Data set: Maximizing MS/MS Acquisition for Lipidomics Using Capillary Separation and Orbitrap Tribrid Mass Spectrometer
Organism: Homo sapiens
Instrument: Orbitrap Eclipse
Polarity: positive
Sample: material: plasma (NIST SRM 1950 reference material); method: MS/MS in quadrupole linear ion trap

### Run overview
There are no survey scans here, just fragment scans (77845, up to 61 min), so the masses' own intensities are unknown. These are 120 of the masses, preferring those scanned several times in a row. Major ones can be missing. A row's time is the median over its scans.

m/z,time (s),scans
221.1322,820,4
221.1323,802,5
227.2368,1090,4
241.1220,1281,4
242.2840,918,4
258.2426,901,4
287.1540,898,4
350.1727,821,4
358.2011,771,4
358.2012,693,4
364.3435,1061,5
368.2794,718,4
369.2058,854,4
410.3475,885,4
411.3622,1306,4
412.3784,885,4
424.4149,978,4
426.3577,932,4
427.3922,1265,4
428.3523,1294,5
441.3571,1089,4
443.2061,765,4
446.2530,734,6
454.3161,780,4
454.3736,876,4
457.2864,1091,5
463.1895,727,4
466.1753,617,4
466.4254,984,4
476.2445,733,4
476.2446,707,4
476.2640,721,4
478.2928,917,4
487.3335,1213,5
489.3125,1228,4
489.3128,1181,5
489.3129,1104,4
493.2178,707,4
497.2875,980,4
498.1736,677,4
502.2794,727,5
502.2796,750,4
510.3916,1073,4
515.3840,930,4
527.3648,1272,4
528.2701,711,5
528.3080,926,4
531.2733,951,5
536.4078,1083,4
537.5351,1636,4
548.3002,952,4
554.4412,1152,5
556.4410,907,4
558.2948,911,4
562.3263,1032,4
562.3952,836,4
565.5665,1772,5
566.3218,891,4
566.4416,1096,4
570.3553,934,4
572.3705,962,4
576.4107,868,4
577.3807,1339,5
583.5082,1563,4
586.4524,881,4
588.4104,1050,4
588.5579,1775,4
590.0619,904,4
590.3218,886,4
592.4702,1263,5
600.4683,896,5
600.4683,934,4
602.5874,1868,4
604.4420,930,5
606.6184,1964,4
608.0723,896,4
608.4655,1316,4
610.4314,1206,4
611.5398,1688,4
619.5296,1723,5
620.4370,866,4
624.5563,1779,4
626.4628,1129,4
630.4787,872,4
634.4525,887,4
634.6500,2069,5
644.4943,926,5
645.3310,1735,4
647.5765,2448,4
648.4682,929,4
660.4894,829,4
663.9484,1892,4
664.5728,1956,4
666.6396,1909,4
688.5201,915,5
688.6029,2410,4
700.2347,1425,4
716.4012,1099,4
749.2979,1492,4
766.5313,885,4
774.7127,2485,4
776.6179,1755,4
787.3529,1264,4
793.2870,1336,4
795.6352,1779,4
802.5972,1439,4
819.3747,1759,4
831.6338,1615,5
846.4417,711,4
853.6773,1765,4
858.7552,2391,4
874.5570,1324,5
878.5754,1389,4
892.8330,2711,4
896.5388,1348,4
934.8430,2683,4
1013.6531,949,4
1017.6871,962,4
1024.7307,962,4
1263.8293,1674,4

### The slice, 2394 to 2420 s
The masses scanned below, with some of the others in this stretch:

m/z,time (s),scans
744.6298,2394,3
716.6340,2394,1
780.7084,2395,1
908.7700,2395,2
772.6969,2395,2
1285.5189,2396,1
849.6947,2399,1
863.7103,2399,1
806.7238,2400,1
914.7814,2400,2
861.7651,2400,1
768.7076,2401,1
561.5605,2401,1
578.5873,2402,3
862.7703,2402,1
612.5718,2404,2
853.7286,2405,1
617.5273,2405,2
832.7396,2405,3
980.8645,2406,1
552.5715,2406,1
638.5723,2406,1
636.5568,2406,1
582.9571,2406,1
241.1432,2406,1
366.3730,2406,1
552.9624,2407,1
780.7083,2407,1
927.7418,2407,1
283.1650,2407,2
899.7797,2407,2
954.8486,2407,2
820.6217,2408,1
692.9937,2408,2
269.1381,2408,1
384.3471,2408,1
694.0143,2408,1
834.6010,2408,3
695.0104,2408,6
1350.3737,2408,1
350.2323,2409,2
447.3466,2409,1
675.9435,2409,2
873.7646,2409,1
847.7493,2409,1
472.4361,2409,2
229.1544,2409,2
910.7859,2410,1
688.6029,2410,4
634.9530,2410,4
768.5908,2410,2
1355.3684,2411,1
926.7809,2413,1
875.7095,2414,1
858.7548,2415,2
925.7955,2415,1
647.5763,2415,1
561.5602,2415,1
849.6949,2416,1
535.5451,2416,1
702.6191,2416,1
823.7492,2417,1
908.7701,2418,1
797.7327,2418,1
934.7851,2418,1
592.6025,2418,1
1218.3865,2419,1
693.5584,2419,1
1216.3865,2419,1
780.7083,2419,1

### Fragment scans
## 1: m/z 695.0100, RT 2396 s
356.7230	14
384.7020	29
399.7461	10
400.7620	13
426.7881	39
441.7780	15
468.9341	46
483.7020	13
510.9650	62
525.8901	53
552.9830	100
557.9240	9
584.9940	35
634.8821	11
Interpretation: Reads as inorganic or metal-containing ion.

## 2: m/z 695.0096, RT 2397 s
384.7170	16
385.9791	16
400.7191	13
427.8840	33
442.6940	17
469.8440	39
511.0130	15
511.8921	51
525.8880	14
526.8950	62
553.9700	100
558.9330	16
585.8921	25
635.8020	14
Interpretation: Reads as inorganic or metal-containing ion.

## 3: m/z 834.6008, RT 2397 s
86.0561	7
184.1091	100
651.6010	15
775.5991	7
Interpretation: Tentatively the lipid PC 40:6 (C48H84NO8P, [M+H]+). A better scan would help confirm this.
Peak assignments: 184.1091 C6H19NO3P+ | 775.5991 C47H84O6P+ (loss of CHNO2)

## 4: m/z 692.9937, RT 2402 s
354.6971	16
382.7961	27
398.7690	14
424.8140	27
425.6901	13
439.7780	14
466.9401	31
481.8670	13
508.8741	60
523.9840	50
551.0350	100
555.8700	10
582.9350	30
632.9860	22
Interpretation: Reads as inorganic or metal-containing ion.

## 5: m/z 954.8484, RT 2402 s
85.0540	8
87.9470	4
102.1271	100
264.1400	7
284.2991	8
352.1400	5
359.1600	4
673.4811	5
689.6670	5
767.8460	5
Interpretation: Ion formula probably C61H112NO6+.

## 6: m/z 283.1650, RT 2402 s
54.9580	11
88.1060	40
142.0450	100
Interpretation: Ion formula probably C14H23N2O4+. A better scan would help confirm this. Much of the strong signal is not assigned to this ion.

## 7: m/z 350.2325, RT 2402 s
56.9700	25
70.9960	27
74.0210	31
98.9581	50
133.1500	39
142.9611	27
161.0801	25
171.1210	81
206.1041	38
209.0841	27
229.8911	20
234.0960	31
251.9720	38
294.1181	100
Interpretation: Ion formula probably C20H32NO4+. Much of the strong signal is not assigned to this ion.

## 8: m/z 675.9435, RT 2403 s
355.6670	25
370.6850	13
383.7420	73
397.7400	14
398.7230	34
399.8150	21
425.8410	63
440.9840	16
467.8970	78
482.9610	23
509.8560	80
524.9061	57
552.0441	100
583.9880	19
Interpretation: Reads as inorganic or metal-containing ion.

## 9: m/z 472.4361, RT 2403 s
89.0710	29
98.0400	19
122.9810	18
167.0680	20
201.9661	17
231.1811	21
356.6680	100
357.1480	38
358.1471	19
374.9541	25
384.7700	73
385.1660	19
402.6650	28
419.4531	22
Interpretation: Ion formula probably C28H58NO4+. Much of the strong signal is not assigned to this ion.

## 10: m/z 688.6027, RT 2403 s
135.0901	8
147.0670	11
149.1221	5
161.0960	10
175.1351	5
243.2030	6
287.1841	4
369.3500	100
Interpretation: cholesteryl ester; CE 20:5; C47H74O2; [M+NH4]+. Double-bond position and branching are not determined.
Peak assignments: 147.0670 C9H9NO+• | 161.0960 C11H13O+ | 369.3500 C27H45+

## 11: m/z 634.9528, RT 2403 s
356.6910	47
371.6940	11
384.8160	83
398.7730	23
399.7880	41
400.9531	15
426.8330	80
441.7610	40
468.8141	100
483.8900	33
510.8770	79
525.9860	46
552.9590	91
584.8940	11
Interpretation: Reads as inorganic or metal-containing ion.

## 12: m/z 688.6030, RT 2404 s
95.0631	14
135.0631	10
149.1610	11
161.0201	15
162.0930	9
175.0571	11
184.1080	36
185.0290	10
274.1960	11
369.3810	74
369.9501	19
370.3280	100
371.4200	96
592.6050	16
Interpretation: Ion formula C47H78NO2+; adduct and structure open. A better scan would help confirm this. Much of the strong signal is not assigned to this ion.

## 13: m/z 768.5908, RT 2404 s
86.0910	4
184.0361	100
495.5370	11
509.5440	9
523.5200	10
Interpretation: Probably PC O-36:4, C44H82NO7P, as [M+H]+.
Peak assignments: 184.0361 C4H11NO5P+

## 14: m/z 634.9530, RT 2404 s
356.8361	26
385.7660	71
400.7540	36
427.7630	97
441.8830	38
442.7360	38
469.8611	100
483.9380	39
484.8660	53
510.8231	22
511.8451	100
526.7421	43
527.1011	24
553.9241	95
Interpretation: Reads as inorganic or metal-containing ion.

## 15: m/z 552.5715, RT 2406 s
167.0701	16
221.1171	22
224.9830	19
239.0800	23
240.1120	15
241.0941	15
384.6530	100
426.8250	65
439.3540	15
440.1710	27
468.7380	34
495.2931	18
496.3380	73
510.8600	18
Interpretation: Not annotated.

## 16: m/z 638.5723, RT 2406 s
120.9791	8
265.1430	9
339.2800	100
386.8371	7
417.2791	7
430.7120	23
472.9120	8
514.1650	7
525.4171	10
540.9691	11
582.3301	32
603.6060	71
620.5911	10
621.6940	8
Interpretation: Ion formula probably C39H76NO5+.

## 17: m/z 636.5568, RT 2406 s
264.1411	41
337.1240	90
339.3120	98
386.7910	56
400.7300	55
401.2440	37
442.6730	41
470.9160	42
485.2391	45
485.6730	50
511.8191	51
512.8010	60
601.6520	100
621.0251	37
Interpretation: Ion formula probably C39H74NO5+. A better scan would help confirm this. Much of the strong signal is not assigned to this ion.

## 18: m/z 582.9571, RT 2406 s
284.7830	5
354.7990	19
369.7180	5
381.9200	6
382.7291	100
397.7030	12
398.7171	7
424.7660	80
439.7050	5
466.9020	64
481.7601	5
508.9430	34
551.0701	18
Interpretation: Reads as inorganic or metal-containing ion.

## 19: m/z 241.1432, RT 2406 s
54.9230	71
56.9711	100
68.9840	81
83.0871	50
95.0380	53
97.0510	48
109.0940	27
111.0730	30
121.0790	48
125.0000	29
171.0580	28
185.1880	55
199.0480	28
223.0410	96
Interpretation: Unknown.

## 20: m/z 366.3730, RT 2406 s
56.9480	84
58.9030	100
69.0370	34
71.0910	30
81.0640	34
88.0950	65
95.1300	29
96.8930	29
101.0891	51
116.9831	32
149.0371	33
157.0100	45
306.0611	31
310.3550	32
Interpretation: No confident match or formula.

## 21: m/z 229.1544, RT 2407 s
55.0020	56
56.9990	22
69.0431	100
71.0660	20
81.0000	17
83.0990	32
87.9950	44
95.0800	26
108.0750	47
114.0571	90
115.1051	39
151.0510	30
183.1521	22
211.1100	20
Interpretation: Ion formula probably C11H21N2O3+. A better scan would help confirm this.

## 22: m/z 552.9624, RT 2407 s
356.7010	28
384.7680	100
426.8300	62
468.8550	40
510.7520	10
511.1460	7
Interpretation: Reads as inorganic or metal-containing ion. A better scan would help confirm this.

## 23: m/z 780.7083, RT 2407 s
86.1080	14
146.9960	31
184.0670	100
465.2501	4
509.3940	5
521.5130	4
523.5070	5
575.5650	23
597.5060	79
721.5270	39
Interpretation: Ion formula probably C48H94NO6+. Much of the strong signal is not assigned to this ion.

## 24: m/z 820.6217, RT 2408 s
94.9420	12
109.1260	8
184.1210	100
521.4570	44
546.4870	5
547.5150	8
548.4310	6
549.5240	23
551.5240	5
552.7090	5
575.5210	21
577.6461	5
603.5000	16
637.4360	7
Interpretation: Ion formula probably C48H87NO7P+.

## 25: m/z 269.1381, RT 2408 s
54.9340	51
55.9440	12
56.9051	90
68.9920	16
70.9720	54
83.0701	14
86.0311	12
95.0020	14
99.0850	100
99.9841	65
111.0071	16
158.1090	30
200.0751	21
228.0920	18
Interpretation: Unknown.

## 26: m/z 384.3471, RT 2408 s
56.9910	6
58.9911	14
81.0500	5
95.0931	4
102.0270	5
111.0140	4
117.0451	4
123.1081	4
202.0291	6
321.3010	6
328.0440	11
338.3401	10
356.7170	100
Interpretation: Ion formula probably C23H46NO3+. Much of the strong signal is not assigned to this ion.

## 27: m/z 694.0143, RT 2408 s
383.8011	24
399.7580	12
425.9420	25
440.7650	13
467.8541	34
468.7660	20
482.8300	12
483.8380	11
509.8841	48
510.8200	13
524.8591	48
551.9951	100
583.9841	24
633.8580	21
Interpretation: Reads as inorganic or metal-containing ion.

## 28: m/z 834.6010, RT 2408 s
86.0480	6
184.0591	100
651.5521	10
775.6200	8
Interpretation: Tentatively the lipid PC 40:6 (C48H84NO8P, [M+H]+).
Peak assignments: 184.0591 C8H10NO4+

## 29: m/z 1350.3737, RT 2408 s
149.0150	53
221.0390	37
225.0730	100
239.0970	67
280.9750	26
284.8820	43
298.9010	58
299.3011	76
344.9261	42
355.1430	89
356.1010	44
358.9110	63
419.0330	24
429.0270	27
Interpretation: Reads as siloxane background ion. A better scan would help confirm this.

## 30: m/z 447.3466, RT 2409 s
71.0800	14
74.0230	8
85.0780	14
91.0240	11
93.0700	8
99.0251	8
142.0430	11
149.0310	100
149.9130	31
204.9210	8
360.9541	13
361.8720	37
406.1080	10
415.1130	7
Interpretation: Ion formula probably C28H47O4+. Much of the strong signal is not assigned to this ion.

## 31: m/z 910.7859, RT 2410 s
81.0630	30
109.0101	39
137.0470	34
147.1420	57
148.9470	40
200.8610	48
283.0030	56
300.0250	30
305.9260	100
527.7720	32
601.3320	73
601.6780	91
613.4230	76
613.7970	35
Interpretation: Ion formula probably C58H104NO6+. Much of the strong signal is not assigned to this ion.

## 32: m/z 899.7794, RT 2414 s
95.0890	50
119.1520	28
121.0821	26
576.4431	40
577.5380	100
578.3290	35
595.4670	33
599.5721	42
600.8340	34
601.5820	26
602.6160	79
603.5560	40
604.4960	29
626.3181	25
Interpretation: Ion formula probably C56H103N2O6+. Another ion of the same compound would help confirm this.

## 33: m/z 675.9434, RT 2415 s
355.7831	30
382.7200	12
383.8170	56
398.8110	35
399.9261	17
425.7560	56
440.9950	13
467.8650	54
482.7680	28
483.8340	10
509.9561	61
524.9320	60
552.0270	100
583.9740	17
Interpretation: Reads as inorganic or metal-containing ion.

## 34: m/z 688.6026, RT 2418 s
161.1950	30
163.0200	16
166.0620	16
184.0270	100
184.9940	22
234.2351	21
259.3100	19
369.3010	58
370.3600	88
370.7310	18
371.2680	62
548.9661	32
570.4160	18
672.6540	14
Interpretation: Ion formula probably C47H78NO2+. A better scan would help confirm this. Much of the strong signal is not assigned to this ion.

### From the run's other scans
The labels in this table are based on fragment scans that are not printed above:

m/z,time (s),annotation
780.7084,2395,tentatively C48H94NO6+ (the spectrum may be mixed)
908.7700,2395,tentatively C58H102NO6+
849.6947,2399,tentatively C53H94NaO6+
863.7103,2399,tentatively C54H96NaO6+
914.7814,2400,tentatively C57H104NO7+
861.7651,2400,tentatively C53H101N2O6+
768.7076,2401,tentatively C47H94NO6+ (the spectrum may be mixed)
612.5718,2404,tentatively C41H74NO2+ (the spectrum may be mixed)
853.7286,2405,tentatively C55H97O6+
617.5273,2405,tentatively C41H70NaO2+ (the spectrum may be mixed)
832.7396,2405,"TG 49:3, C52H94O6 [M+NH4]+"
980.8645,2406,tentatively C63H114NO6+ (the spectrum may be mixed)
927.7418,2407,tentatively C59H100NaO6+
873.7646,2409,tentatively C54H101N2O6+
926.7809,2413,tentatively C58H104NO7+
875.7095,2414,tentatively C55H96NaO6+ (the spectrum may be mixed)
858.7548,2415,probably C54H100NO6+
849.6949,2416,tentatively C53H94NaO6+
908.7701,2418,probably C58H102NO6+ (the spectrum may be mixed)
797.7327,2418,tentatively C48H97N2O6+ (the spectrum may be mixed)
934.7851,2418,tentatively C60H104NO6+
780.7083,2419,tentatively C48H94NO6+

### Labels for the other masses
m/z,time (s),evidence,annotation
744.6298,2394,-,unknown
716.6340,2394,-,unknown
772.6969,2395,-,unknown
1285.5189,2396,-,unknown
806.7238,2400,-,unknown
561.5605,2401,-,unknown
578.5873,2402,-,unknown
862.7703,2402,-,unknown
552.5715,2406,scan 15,unknown
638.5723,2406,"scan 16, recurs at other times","tentatively C39H76NO5+ (perhaps background, or a peak's tail)"
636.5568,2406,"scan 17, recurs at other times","tentatively C39H74NO5+ (the spectrum may be mixed) (perhaps background, or a peak's tail)"
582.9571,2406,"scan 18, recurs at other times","probably an inorganic or metal-containing ion (perhaps background, or a peak's tail)"
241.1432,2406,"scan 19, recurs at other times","unknown (perhaps background, or a peak's tail)"
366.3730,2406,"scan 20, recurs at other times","unknown (perhaps background, or a peak's tail)"
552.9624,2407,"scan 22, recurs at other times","probably an inorganic or metal-containing ion (perhaps background, or a peak's tail)"
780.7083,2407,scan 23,tentatively C48H94NO6+ (the spectrum may be mixed)
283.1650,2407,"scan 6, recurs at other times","tentatively C14H23N2O4+ (the spectrum may be mixed) (perhaps background, or a peak's tail)"
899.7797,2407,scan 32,tentatively C56H103N2O6+
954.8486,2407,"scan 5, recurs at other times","tentatively C61H112NO6+ (perhaps background, or a peak's tail)"
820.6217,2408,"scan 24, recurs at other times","tentatively C48H87NO7P+ (perhaps background, or a peak's tail)"
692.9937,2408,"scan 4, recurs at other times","probably an inorganic or metal-containing ion (perhaps background, or a peak's tail)"
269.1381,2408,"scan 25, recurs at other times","unknown (perhaps background, or a peak's tail)"
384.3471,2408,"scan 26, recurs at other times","tentatively C23H46NO3+ (the spectrum may be mixed) (perhaps background, or a peak's tail)"
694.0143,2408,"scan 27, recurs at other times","probably an inorganic or metal-containing ion (perhaps background, or a peak's tail)"
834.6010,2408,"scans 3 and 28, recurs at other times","tentatively PC 40:6, C48H84NO8P [M+H]+ (perhaps background, or a peak's tail)"
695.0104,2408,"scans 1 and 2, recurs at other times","probably an inorganic or metal-containing ion (perhaps background, or a peak's tail)"
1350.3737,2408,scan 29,probably a siloxane background ion
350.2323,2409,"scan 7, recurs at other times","tentatively C20H32NO4+ (the spectrum may be mixed) (perhaps background, or a peak's tail)"
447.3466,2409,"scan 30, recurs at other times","tentatively C28H47O4+ (the spectrum may be mixed) (perhaps background, or a peak's tail)"
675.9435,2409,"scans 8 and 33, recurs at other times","probably an inorganic or metal-containing ion (perhaps background, or a peak's tail)"
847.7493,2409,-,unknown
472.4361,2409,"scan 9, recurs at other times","tentatively C28H58NO4+ (the spectrum may be mixed) (perhaps background, or a peak's tail)"
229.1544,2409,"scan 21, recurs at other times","tentatively C11H21N2O3+ (perhaps background, or a peak's tail)"
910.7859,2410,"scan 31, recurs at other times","tentatively C58H104NO6+ (the spectrum may be mixed) (perhaps background, or a peak's tail)"
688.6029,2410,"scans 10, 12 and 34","CE 20:5, C47H74O2 [M+NH4]+"
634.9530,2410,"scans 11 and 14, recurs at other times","probably an inorganic or metal-containing ion (perhaps background, or a peak's tail)"
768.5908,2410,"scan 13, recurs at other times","likely PC O-36:4, C44H82NO7P [M+H]+ (perhaps background, or a peak's tail)"
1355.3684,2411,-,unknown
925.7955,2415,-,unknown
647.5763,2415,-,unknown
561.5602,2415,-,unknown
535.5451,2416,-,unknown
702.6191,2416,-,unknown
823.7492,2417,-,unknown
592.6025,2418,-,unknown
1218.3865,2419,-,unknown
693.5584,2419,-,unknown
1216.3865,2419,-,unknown